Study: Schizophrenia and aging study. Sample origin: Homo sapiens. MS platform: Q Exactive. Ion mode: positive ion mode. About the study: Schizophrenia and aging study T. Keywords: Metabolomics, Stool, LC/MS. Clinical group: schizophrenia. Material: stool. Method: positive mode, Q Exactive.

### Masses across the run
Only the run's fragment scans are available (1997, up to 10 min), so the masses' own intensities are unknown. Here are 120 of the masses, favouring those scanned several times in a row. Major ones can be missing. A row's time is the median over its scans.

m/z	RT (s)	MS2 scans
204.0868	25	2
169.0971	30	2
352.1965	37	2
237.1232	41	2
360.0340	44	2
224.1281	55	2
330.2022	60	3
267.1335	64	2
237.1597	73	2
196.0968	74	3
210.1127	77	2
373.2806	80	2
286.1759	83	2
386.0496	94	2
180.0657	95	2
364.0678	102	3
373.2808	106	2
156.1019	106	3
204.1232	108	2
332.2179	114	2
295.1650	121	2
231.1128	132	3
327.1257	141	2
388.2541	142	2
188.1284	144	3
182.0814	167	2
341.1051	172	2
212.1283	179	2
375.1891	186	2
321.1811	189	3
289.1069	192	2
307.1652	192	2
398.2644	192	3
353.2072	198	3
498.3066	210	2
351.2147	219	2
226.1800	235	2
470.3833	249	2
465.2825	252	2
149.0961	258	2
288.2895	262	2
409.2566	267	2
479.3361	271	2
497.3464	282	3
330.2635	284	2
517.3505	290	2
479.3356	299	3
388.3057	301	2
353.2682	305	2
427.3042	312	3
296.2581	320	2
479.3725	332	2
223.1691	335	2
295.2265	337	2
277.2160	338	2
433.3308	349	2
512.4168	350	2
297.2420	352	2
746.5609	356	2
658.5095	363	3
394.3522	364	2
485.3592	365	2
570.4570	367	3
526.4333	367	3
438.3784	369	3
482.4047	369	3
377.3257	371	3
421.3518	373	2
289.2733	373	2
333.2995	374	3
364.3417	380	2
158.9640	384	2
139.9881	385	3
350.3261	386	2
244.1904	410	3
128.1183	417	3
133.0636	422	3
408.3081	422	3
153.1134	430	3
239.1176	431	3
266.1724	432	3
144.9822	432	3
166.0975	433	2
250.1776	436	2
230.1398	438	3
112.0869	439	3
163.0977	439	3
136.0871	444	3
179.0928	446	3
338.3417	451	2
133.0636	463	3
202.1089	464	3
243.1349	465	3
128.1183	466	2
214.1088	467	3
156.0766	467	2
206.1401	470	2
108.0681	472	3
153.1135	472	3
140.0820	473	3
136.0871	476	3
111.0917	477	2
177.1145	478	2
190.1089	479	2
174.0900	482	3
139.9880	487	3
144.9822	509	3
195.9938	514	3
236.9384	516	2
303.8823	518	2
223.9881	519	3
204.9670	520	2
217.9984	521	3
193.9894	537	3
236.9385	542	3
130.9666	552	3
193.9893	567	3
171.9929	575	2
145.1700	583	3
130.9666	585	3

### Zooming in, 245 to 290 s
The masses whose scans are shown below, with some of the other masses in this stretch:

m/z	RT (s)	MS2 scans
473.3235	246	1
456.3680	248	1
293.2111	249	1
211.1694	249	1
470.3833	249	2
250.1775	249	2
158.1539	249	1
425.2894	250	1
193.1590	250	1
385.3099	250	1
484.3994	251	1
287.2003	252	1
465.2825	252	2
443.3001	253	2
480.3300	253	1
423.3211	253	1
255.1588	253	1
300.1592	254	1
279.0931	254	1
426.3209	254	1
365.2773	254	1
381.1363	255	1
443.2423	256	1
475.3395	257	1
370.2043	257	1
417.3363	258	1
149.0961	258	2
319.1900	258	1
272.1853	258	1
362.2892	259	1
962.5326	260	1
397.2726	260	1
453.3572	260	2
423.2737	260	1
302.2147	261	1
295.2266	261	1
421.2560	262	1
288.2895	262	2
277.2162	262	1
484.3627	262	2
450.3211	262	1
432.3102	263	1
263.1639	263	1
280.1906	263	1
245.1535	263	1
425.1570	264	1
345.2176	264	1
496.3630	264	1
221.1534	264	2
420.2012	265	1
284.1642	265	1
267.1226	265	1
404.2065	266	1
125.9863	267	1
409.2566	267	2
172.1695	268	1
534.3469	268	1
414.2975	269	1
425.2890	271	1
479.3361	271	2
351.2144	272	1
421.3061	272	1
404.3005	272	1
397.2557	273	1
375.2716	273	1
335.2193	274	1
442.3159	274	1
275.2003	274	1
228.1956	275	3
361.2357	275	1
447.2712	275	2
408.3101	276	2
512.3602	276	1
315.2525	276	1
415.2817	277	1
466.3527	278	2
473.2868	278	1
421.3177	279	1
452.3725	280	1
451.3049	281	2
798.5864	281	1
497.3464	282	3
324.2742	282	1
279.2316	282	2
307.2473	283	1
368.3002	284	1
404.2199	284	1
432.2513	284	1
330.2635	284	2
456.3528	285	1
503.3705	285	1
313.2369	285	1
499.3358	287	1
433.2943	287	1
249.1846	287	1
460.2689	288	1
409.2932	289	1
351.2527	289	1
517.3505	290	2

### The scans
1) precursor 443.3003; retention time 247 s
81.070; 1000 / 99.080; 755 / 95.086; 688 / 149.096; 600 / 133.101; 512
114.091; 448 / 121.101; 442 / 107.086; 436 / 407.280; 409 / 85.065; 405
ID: The ion is C24H43O7+. Another ion of the same compound would help confirm this. (p = 0.94).
Annotated peaks:
  407.280 = C24H39O5+
  149.096 = C10H13O+
  133.101 = C10H13+
  121.101 = C9H13+
  107.086 = C8H11+
  99.080 = C6H11O+
  95.086 = C7H11+
  85.065 = C5H9O+
  81.070 = C6H9+

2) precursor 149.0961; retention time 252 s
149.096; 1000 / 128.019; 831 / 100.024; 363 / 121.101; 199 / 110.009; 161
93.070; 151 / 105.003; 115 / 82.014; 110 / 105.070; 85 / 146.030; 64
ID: Best ion formula, uncertain: C10H13O+. May be an in-source fragment. Some main peaks are unassigned, so the spectrum may be mixed.

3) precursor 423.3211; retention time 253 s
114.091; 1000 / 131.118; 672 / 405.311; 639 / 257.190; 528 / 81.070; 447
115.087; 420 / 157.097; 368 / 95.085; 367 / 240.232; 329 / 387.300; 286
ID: Ion C24H43N2O4+, likely [M+H]+ of C24H42N2O4; structure open. (p = 0.86).
Annotated peaks:
  405.311 = C24H41N2O3+
  387.300 = C24H39N2O2+
  240.232 = C15H30NO+
  157.097 = C7H13N2O2+
  131.118 = C6H15N2O+
  115.087 = C5H11N2O+
  114.091 = C6H12NO+
  95.085 = C7H11+
  81.070 = C6H9+

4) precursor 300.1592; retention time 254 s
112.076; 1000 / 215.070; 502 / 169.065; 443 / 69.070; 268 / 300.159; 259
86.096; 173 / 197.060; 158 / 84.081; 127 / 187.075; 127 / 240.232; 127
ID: Ion C18H22NO3+, likely [M+H]+ of C18H21NO3; structure open. (p = 0.97).
Candidates for C18H21NO3 [M+H]+, with the chance of each:
  O=C(C=CC=CC=Cc1ccc(O)c(O)c1)N1CCCCC1: 0.45
  O=C(CC=CC=Cc1ccc2c(c1)OCO2)N1CCCCC1: 0.09
  not listed: 0.46
Annotated peaks:
  300.159 = precursor
  215.070 = C13H11O3+
  197.060 = C13H9O2+
  187.075 = C12H11O2+
  169.065 = C12H9O+
  112.076 = C6H10NO+
  86.096 = C5H12N+
  84.081 = C5H10N+
  69.070 = C5H9+

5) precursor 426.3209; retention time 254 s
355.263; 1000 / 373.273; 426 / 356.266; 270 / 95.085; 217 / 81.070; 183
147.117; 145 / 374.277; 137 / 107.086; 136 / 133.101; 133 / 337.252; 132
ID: The ion is C24H44NO5+. (p = 1.00). Likely class: Steroids and steroid derivatives.
Annotated peaks:
  373.273 = C24H37O3+
  355.263 = C24H35O2+
  337.252 = C24H33O+
  147.117 = C11H15+
  133.101 = C10H13+
  107.086 = C8H11+
  95.085 = C7H11+
  81.070 = C6H9+

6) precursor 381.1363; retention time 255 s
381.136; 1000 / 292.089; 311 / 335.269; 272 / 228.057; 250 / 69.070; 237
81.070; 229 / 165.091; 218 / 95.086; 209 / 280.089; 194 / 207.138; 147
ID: Fragments with one fitting formula: 95.086 C7H11+, 81.070 C6H9+, 69.070 C5H9+.

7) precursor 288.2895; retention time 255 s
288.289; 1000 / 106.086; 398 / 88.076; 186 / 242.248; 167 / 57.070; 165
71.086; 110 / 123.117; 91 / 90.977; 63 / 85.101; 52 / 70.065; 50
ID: The ion is C17H38NO2+. (p = 1.00).
Annotated peaks:
  288.289 = precursor
  242.248 = C15H32NO+
  123.117 = C9H15+
  85.101 = C6H13+
  71.086 = C5H11+
  57.070 = C4H9+

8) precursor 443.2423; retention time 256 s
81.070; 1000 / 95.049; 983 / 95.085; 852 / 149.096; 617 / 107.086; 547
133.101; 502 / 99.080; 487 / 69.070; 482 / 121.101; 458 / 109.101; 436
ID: The ion is C26H35O6+. (p = 1.00).
Candidates for C26H34O6 [M+H]+, with the chance of each:
  Cinobufagin, CC(=O)OC1C(c2ccc(=O)oc2)C2(C)CCC3C(CCC4CC(O)CCC43C)C23OC13: 0.15
  not listed: 0.85
Annotated peaks:
  149.096 = C10H13O+
  133.101 = C10H13+
  121.101 = C9H13+
  109.101 = C8H13+
  107.086 = C8H11+
  99.080 = C6H11O+
  95.085 = C7H11+
  95.049 = C6H7O+
  81.070 = C6H9+
  69.070 = C5H9+

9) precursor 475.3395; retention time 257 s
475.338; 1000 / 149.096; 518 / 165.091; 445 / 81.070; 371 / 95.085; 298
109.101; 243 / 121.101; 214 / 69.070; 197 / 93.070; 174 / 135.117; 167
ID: Ion C27H48NaO5+, likely [M+Na]+ of C27H48O5; structure open. (p = 0.91). Likely class: Steroids and steroid derivatives. Another ion of the same compound would help confirm this.
Annotated peaks:
  475.338 = precursor
  165.091 = C10H13O2+
  149.096 = C10H13O+
  135.117 = C10H15+
  121.101 = C9H13+
  109.101 = C8H13+
  95.085 = C7H11+
  93.070 = C7H9+
  81.070 = C6H9+
  69.070 = C5H9+

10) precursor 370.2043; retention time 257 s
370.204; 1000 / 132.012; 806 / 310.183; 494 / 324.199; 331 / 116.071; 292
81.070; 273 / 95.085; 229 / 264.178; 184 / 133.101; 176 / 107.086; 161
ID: Ion C19H32NO4S+, likely [M+H]+ of C19H31NO4S; structure open. (p = 0.87). Likely class: Carboxylic acids and derivatives.
Annotated peaks:
  370.204 = precursor
  324.199 = C18H30NO2S+
  310.183 = C17H28NO2S+
  264.178 = C16H26NS+
  133.101 = C10H13+
  132.012 = C4H6NO2S+
  116.071 = C5H10NO2+
  107.086 = C8H11+
  95.085 = C7H11+
  81.070 = C6H9+

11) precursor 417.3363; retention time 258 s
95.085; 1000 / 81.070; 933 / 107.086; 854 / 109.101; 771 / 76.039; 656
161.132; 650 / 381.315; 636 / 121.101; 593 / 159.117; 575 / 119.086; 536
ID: The ion is C27H45O3+. (p = 1.00). Likely class: Steroids and steroid derivatives.
Annotated peaks:
  381.315 = C27H41O+
  161.132 = C12H17+
  159.117 = C12H15+
  121.101 = C9H13+
  119.086 = C9H11+
  109.101 = C8H13+
  107.086 = C8H11+
  95.085 = C7H11+
  81.070 = C6H9+

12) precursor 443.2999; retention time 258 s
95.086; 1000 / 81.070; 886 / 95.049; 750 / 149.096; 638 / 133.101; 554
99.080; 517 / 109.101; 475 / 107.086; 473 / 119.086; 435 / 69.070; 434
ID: C24H43O7+ fits the precursor's mass; [M+H]+ of C24H42O7. Structure not assigned.
Annotated peaks:
  149.096 = C10H13O+
  133.101 = C10H13+
  119.086 = C9H11+
  109.101 = C8H13+
  107.086 = C8H11+
  99.080 = C6H11O+
  95.086 = C7H11+
  95.049 = C6H7O+
  81.070 = C6H9+
  69.070 = C5H9+

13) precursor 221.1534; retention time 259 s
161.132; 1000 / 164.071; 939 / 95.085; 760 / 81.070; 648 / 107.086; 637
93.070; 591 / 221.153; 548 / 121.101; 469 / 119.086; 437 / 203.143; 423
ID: The ion is C14H21O2+. (p = 0.99).
Annotated peaks:
  221.153 = precursor
  203.143 = C14H19O+
  161.132 = C12H17+
  121.101 = C9H13+
  119.086 = C9H11+
  107.086 = C8H11+
  95.085 = C7H11+
  93.070 = C7H9+
  81.070 = C6H9+

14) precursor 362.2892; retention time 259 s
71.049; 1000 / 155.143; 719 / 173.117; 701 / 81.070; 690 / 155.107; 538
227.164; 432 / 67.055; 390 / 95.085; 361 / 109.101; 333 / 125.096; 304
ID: Tentatively the lipid FA 19:1;O3 (C19H36O5, [M+NH4]+). (p = 0.64).
Annotated peaks:
  173.117 = C9H17O3+
  155.143 = C10H19O+
  155.107 = C9H15O2+
  125.096 = C8H13O+
  109.101 = C8H13+
  95.085 = C7H11+
  81.070 = C6H9+
  71.049 = C4H7O+
  67.055 = C5H7+

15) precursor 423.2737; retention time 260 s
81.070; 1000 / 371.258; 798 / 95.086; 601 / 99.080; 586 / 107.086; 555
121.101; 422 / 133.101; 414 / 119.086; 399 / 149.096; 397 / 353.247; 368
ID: Fragments with one fitting formula: 149.096 C10H13O+, 133.101 C10H13+, 121.101 C9H13+, 119.086 C9H11+, 107.086 C8H11+, 99.080 C6H11O+, 95.086 C7H11+, 81.070 C6H9+.

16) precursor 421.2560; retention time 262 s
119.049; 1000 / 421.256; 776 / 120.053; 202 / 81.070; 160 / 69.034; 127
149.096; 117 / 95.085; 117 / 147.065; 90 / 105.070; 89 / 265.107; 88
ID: Fragments with one fitting formula: 149.096 C10H13O+, 147.065 C6H11O4+, 105.070 C8H9+, 95.085 C7H11+, 81.070 C6H9+, 69.034 C4H5O+. Candidate ion formulas, none certain: C22H38NaO6+, score 0.14.

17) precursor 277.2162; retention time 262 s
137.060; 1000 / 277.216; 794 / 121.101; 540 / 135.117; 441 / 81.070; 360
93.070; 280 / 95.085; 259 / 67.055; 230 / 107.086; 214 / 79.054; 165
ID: The ion is C18H29O2+. (p = 1.00).
Annotated peaks:
  277.216 = precursor
  137.060 = C8H9O2+
  135.117 = C10H15+
  121.101 = C9H13+
  107.086 = C8H11+
  95.085 = C7H11+
  93.070 = C7H9+
  81.070 = C6H9+
  79.054 = C6H7+
  67.055 = C5H7+

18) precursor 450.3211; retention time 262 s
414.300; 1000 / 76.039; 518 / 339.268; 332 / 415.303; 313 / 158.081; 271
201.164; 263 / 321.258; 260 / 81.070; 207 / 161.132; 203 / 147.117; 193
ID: C26H43NO5, seen as [M+H]+. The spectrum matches Glycoursodeoxycholic acid, CC(CCC(=O)NCC(=O)O)C1CCC2C3C(O)CC4CC(O)CCC4(C)C3CCC12C (MSI level 2).
Annotated peaks:
  414.300 = C26H40NO3+
  339.268 = C24H35O+
  321.258 = C24H33+
  201.164 = C15H21+
  161.132 = C12H17+
  158.081 = C7H12NO3+
  147.117 = C11H15+
  81.070 = C6H9+
  76.039 = C2H6NO2+

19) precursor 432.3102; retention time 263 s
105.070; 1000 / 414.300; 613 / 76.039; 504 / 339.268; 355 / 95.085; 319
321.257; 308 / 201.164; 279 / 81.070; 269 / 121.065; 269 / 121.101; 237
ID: Elutes with scan 18, and together they fit one molecule, C26H43NO5, as [M+H]+ there and [M+H-H2O]+ here. So this ion is probably C26H42NO4+.
Annotated peaks:
  414.300 = C26H40NO3+
  339.268 = C24H35O+
  321.257 = C24H33+
  201.164 = C15H21+
  121.101 = C9H13+
  121.065 = C8H9O+
  105.070 = C8H9+
  95.085 = C7H11+
  81.070 = C6H9+
  76.039 = C2H6NO2+

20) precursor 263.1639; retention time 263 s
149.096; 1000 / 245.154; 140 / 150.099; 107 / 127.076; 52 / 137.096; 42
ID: The ion is C16H23O3+. (p = 1.00).
Annotated peaks:
  245.154 = C16H21O2+
  149.096 = C10H13O+
  137.096 = C9H13O+
  127.076 = C7H11O2+

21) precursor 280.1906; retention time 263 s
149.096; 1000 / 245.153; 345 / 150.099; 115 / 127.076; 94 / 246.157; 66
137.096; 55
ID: The ion is C16H26NO3+. (p = 1.00).
Annotated peaks:
  245.153 = C16H21O2+
  149.096 = C10H13O+
  137.096 = C9H13O+
  127.076 = C7H11O2+

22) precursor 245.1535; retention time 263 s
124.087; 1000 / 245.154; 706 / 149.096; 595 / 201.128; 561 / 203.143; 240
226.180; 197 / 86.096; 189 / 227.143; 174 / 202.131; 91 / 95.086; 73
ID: Precursor loses H2O to 227.143, C2H2O to 203.143. Fragments with one fitting formula: 149.096 C10H13O+, 124.087 C6H10N3+, 95.086 C7H11+, 86.096 C5H12N+.

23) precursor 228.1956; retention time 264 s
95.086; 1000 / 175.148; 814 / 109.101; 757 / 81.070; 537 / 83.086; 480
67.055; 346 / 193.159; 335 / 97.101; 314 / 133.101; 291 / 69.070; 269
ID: The ion is C13H26NO2+. (p = 1.00). Likely class: Fatty Acyls.
Annotated peaks:
  193.159 = C13H21O+
  175.148 = C13H19+
  133.101 = C10H13+
  109.101 = C8H13+
  97.101 = C7H13+
  95.086 = C7H11+
  83.086 = C6H11+
  81.070 = C6H9+
  69.070 = C5H9+
  67.055 = C5H7+

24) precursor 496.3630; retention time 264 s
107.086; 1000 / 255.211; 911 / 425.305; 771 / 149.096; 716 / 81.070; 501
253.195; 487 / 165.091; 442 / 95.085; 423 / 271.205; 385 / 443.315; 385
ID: Ion C28H50NO6+, likely [M+NH4]+ of C28H46O6; structure open. (p = 0.96).
Annotated peaks:
  443.315 = C28H43O4+
  425.305 = C28H41O3+
  271.205 = C19H27O+
  255.211 = C19H27+
  253.195 = C19H25+
  165.091 = C10H13O2+
  149.096 = C10H13O+
  107.086 = C8H11+
  95.085 = C7H11+
  81.070 = C6H9+

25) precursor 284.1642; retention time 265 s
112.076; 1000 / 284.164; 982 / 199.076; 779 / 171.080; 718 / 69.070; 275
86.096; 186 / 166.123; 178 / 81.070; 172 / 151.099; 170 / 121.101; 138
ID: Ion C18H22NO2+, likely [M+H]+ of C18H21NO2; structure open. (p = 0.93).
Candidates for C18H21NO2 [M+H]+, with the chance of each:
  O=C(C=CC=CC=Cc1ccc(O)cc1)N1CCCCC1 (in silico): 0.14
  not listed: 0.86
Annotated peaks:
  284.164 = precursor
  199.076 = C13H11O2+
  171.080 = C12H11O+
  166.123 = C10H16NO+
  151.099 = C9H13NO+•
  121.101 = C9H13+
  112.076 = C6H10NO+
  86.096 = C5H12N+
  81.070 = C6H9+
  69.070 = C5H9+

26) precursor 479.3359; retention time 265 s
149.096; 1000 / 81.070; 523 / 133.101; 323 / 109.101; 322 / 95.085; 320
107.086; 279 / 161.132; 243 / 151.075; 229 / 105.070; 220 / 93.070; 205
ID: Ion C28H47O6+, likely [M+H]+ of C28H46O6; structure open. (p = 0.79).
Annotated peaks:
  161.132 = C12H17+
  151.075 = C9H11O2+
  149.096 = C10H13O+
  133.101 = C10H13+
  109.101 = C8H13+
  107.086 = C8H11+
  105.070 = C8H9+
  95.085 = C7H11+
  93.070 = C7H9+
  81.070 = C6H9+

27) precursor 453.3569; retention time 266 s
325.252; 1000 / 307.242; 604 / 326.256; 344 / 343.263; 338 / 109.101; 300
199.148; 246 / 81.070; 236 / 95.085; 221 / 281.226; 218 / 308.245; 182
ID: Elutes with scan 9, and together they fit one molecule, C27H48O5, as [M+Na]+ there and [M+H]+ here. So this ion is probably C27H49O5+.

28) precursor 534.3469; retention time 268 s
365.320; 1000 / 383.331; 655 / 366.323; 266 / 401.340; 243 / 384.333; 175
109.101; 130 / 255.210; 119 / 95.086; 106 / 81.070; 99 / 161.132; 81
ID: Best ion formula, uncertain: C27H52NO7S+. A better scan would help confirm this.

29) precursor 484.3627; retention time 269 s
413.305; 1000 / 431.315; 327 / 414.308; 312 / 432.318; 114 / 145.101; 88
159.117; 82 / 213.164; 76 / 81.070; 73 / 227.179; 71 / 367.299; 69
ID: Ion C27H50NO6+, likely [M+NH4]+ of C27H46O6; structure open. (p = 0.98). Likely class: Steroids and steroid derivatives.
Candidates for C27H46O6 [M+NH4]+, with the chance of each:
  CC(CCC(O)C(C)C(=O)O)C1CCC2C3C(O)CC4CC(O)CCC4(C)C3CC(O)C12C: 0.13
  CC(CCCC(C)(O)C(=O)O)C1CCC2C3C(O)CC4CC(O)CCC4(C)C3CC(O)C12C: 0.11
  CC(CCC(O)C(C)C(=O)O)C1C(O)CC2C3C(O)CC4CC(O)CCC4(C)C3CCC21C: 0.03
  not listed: 0.73
Annotated peaks:
  431.315 = C27H43O4+
  413.305 = C27H41O3+
  367.299 = C26H39O+
  227.179 = C17H23+
  213.164 = C16H21+
  159.117 = C12H15+
  145.101 = C11H13+
  81.070 = C6H9+

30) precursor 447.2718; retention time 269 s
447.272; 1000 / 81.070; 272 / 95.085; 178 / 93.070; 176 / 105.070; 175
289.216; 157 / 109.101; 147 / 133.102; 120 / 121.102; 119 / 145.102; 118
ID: Best ion formula, uncertain: C24H40NaO6+. (p = 0.53).
Annotated peaks:
  447.272 = precursor
  289.216 = C19H29O2+
  145.102 = C11H13+
  133.102 = C10H13+
  121.102 = C9H13+
  109.101 = C8H13+
  105.070 = C8H9+
  95.085 = C7H11+
  93.070 = C7H9+
  81.070 = C6H9+

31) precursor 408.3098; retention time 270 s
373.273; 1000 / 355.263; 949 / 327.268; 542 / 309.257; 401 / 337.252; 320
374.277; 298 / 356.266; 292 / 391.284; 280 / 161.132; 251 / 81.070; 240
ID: The ion is C24H42NO4+. (p = 1.00). Likely class: Steroids and steroid derivatives.
Annotated peaks:
  391.284 = C24H39O4+
  373.273 = C24H37O3+
  355.263 = C24H35O2+
  337.252 = C24H33O+
  327.268 = C23H35O+
  309.257 = C23H33+
  161.132 = C12H17+
  81.070 = C6H9+

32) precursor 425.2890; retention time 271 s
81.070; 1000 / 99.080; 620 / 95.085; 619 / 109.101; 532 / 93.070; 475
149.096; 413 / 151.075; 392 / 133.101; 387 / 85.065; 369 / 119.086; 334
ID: Ion C24H41O6+, likely [M+H]+ of C24H40O6; structure open. (p = 0.75).
Candidates for C24H40O6 [M+H]+, with the chance of each:
  muqubilone, CC(=O)CCCC(C)(C)C(=O)CCC(C)=CCCC1(C)CCC(C(C)C(=O)O)OO1: 0.23
  CCC1C(CCCCCCC2(C)CC(C)(CC(=O)O)OO2)C2C(O)C(O)C=C(C)C12: 0.04
  not listed: 0.73
Annotated peaks:
  151.075 = C9H11O2+
  149.096 = C10H13O+
  133.101 = C10H13+
  119.086 = C9H11+
  109.101 = C8H13+
  99.080 = C6H11O+
  95.085 = C7H11+
  93.070 = C7H9+
  85.065 = C5H9O+
  81.070 = C6H9+

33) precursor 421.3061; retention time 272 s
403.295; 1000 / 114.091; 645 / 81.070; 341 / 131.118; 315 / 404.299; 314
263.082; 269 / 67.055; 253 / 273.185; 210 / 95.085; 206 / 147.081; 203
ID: Ion C24H41N2O4+, likely [M+H]+ of C24H40N2O4; structure open. (p = 0.81).
Annotated peaks:
  403.295 = C24H39N2O3+
  273.185 = C18H25O2+
  147.081 = C10H11O+
  131.118 = C6H15N2O+
  114.091 = C6H12NO+
  95.085 = C7H11+
  81.070 = C6H9+
  67.055 = C5H7+

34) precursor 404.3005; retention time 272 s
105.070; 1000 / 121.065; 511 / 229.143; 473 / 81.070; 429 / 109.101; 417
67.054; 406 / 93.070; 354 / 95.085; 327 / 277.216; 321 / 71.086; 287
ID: Ion C21H42NO6+, likely [M+NH4]+ of C21H38O6; structure open. (p = 0.89).
Annotated peaks:
  277.216 = C18H29O2+
  229.143 = C12H21O4+
  121.065 = C8H9O+
  109.101 = C8H13+
  105.070 = C8H9+
  95.085 = C7H11+
  93.070 = C7H9+
  81.070 = C6H9+
  71.086 = C5H11+
  67.054 = C5H7+

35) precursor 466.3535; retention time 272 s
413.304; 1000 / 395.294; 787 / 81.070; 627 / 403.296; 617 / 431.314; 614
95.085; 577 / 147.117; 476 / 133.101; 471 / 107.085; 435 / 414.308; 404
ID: The ion is C27H48NO5+. (p = 0.92).
Annotated peaks:
  431.314 = C27H43O4+
  413.304 = C27H41O3+
  395.294 = C27H39O2+
  147.117 = C11H15+
  133.101 = C10H13+
  107.085 = C8H11+
  95.085 = C7H11+
  81.070 = C6H9+

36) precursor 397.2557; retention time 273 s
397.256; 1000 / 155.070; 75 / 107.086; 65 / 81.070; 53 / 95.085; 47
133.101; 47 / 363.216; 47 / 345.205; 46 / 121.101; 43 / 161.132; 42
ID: Fragments with one fitting formula: 161.132 C12H17+, 155.070 C8H11O3+, 133.101 C10H13+, 121.101 C9H13+, 107.086 C8H11+, 95.085 C7H11+, 81.070 C6H9+.

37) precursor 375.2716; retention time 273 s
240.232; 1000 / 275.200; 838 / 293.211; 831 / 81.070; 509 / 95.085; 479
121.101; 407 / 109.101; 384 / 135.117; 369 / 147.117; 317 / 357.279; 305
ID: Fragments with one fitting formula: 147.117 C11H15+, 135.117 C10H15+, 121.101 C9H13+, 109.101 C8H13+, 95.085 C7H11+, 81.070 C6H9+.

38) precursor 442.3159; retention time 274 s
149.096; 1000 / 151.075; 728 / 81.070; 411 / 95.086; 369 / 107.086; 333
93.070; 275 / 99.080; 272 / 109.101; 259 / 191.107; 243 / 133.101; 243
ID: Elutes with scan 32, and the two masses fit one molecule, C24H40O6, as [M+H]+ there and [M+NH4]+ here. The ion is then C24H44NO6+.
Annotated peaks:
  191.107 = C12H15O2+
  151.075 = C9H11O2+
  149.096 = C10H13O+
  133.101 = C10H13+
  109.101 = C8H13+
  107.086 = C8H11+
  99.080 = C6H11O+
  95.086 = C7H11+
  93.070 = C7H9+
  81.070 = C6H9+

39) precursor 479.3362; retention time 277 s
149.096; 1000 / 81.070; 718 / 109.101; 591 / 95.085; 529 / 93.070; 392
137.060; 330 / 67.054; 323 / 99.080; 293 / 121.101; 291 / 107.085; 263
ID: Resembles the [M+H]+ spectrum of Ergosta-7,24(28)-dien-6-one, 2,3,14,20,22-pentahydroxy-, (2beta,3beta,5beta,22R)- (C=C(CC(O)C(C)(O)C1CCC2(O)C3=CC(=O)C4CC(O)C(O)CC4(C)C3CCC12C)C(C)C, m/z 477.3211); the precursor differs by +H2. That gives C28H46O6 ([M+H]+). The link is tentative.
Annotated peaks:
  149.096 = C10H13O+
  121.101 = C9H13+
  109.101 = C8H13+
  107.085 = C8H11+
  99.080 = C6H11O+
  95.085 = C7H11+
  93.070 = C7H9+
  81.070 = C6H9+
  67.054 = C5H7+

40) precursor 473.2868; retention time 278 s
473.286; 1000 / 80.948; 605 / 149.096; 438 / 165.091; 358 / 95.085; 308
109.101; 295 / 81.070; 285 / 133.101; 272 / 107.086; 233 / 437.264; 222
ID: Best ion formula, uncertain: C26H42NaO6+. Another ion of the same compound would help confirm this. (p = 0.88).
Annotated peaks:
  473.286 = precursor
  165.091 = C10H13O2+
  149.096 = C10H13O+
  133.101 = C10H13+
  109.101 = C8H13+
  107.086 = C8H11+
  95.085 = C7H11+
  81.070 = C6H9+

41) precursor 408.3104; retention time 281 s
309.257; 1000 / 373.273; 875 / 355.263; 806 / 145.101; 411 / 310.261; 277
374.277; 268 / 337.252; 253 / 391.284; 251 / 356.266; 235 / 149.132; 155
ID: Level 3: C24H38O4 | [M+NH4]+ | 12-Ketolithocholic acid or isomer | C(=O)(O)CCC(C)C1CCC2C3CCC4CC(O)CCC4(C)C3CC(=O)C12C. (Steroids and steroid derivatives).
Annotated peaks:
  391.284 = C24H39O4+
  373.273 = C24H37O3+
  355.263 = C24H35O2+
  337.252 = C24H33O+
  309.257 = C23H33+
  149.132 = C11H17+
  145.101 = C11H13+

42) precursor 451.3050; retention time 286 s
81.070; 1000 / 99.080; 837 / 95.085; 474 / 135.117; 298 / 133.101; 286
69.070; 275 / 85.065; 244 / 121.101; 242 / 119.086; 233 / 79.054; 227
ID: The ion is C26H43O6+. (p = 0.95).
Annotated peaks:
  135.117 = C10H15+
  133.101 = C10H13+
  121.101 = C9H13+
  119.086 = C9H11+
  99.080 = C6H11O+
  95.085 = C7H11+
  85.065 = C5H9O+
  81.070 = C6H9+
  79.054 = C6H7+
  69.070 = C5H9+

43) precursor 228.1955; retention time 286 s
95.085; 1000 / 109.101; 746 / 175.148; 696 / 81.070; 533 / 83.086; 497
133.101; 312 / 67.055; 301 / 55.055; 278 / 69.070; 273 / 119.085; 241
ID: The ion is C13H26NO2+. (p = 1.00).
Annotated peaks:
  175.148 = C13H19+
  133.101 = C10H13+
  119.085 = C9H11+
  109.101 = C8H13+
  95.085 = C7H11+
  83.086 = C6H11+
  81.070 = C6H9+
  69.070 = C5H9+
  67.055 = C5H7+
  55.055 = C4H7+

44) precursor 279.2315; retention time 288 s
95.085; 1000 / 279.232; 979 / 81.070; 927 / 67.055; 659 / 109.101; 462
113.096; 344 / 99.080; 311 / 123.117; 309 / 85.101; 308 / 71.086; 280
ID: The ion is C18H31O2+. (p = 1.00). Likely class: Fatty Acyls.
Annotated peaks:
  279.232 = precursor
  123.117 = C9H15+
  113.096 = C7H13O+
  109.101 = C8H13+
  99.080 = C6H11O+
  95.085 = C7H11+
  85.101 = C6H13+
  81.070 = C6H9+
  71.086 = C5H11+
  67.055 = C5H7+

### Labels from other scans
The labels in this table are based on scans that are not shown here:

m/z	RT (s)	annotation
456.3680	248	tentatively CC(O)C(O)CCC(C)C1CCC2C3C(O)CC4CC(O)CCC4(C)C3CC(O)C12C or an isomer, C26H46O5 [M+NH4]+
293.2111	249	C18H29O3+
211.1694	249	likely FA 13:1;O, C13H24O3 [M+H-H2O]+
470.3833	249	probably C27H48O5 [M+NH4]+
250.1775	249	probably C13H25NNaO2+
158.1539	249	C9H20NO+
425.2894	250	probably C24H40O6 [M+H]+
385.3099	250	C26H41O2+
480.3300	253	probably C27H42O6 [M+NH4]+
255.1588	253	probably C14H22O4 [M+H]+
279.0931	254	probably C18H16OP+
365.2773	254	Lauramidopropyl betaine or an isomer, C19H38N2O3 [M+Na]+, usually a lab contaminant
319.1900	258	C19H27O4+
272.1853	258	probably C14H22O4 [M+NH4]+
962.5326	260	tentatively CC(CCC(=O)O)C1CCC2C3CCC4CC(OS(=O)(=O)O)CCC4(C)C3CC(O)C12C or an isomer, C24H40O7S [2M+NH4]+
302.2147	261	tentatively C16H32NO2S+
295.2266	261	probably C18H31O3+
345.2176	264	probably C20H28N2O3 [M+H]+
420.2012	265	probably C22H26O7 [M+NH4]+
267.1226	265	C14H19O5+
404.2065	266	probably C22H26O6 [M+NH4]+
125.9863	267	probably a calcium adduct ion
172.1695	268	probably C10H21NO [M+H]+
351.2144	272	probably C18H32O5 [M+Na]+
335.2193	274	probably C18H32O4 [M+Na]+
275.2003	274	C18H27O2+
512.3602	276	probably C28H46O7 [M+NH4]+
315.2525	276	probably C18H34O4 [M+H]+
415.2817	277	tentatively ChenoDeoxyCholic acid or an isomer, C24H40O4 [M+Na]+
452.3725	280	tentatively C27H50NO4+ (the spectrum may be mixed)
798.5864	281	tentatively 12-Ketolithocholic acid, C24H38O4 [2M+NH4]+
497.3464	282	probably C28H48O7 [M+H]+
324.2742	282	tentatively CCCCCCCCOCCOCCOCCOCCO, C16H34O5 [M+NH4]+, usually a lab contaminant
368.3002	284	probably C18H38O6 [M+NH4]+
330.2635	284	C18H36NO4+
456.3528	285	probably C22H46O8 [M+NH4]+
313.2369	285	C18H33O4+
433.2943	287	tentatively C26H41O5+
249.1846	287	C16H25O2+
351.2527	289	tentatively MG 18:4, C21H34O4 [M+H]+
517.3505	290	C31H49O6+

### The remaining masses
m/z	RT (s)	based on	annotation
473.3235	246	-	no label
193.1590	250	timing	probably [M+H-2H2O]+ of the molecule that gives 211.1694 (likely FA 13:1;O)
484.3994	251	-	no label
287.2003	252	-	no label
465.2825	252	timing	probably [M+Na]+ of the molecule that gives 443.3001 (C24H42O7)
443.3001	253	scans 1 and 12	probably C24H42O7 [M+H]+
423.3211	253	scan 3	probably C24H42N2O4 [M+H]+
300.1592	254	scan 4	probably C18H21NO3 [M+H]+
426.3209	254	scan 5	C24H44NO5+
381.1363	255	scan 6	no label
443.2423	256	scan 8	C26H35O6+
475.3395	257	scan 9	probably C27H48O5 [M+Na]+
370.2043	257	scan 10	probably C19H31NO4S [M+H]+
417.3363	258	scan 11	C27H45O3+
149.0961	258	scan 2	tentatively C10H13O+ (the spectrum may be mixed)
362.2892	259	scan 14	tentatively FA 19:1;O3, C19H36O5 [M+NH4]+
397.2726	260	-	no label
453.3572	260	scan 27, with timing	probably [M+H]+ of the molecule that gives 475.3395 (C27H48O5)
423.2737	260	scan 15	no label
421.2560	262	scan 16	no label
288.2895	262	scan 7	C17H38NO2+
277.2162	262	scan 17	C18H29O2+
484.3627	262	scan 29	probably C27H46O6 [M+NH4]+
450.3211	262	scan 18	putatively Glycoursodeoxycholic acid, C26H43NO5 [M+H]+
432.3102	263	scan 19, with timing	probably [M+H-H2O]+ of the molecule that gives 450.3211 (putatively Glycoursodeoxycholic acid)
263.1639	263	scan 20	C16H23O3+
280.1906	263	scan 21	C16H26NO3+
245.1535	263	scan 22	no label
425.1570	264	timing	probably [M+Na]+ of the molecule that gives 420.2012 (C22H26O7)
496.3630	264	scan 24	probably C28H46O6 [M+NH4]+
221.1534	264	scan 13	C14H21O2+
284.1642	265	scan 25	probably C18H21NO2 [M+H]+
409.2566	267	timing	probably [M+Na]+ of the molecule that gives 404.3005 (C21H38O6)
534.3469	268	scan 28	tentatively C27H52NO7S+
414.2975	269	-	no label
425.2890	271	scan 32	probably C24H40O6 [M+H]+
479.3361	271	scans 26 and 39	probably C28H46O6 [M+H]+
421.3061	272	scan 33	probably C24H40N2O4 [M+H]+
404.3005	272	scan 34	probably C21H38O6 [M+NH4]+
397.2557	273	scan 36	no label
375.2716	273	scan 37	no label
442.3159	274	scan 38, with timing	probably [M+NH4]+ of the molecule that gives 425.2890 (C24H40O6)
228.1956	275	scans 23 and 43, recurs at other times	C13H26NO2+ (perhaps background, or a peak's tail)
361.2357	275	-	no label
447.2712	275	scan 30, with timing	probably [M+Na]+ of the molecule that gives 425.2890 (C24H40O6)
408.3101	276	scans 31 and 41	tentatively 12-Ketolithocholic acid or an isomer, C24H38O4 [M+NH4]+
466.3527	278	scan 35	C27H48NO5+
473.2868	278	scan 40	tentatively C26H42NaO6+
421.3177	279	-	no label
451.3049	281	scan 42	C26H43O6+
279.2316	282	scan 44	C18H31O2+
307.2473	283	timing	probably [M+H]+ of the molecule that gives 324.2742 (tentatively CCCCCCCCOCCOCCOCCOCCO), usually a lab contaminant
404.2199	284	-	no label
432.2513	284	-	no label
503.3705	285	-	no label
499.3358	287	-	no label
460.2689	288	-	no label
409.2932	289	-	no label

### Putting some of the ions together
- At 249 s, 2 masses probably come from one molecule, likely FA 13:1;O (C13H24O3): 211.1694 [M+H-H2O]+ and 193.1590 [M+H-2H2O]+.
- At 253 s, 2 masses probably come from one molecule, C24H42O7: 443.3001 [M+H]+ and 465.2825 [M+Na]+.
- At 257 s, 2 masses probably come from one molecule, C27H48O5: 475.3395 [M+Na]+ and 453.3572 [M+H]+.
- At 262 s, 2 masses probably come from one molecule, putatively Glycoursodeoxycholic acid (C26H43NO5): 450.3211 [M+H]+ and 432.3102 [M+H-H2O]+.
- At 265 s, 2 masses probably come from one molecule, C22H26O7: 420.2012 [M+NH4]+ and 425.1570 [M+Na]+.
- At 271 s, 3 masses probably come from one molecule, C24H40O6: 425.2890 [M+H]+, 447.2712 [M+Na]+ and 442.3159 [M+NH4]+.
- At 272 s, 2 masses probably come from one molecule, C21H38O6: 404.3005 [M+NH4]+ and 409.2566 [M+Na]+.
- At 282 s, 2 masses probably come from one molecule, tentatively CCCCCCCCOCCOCCOCCOCCO (C16H34O5), usually a lab contaminant: 324.2742 [M+NH4]+ and 307.2473 [M+H]+.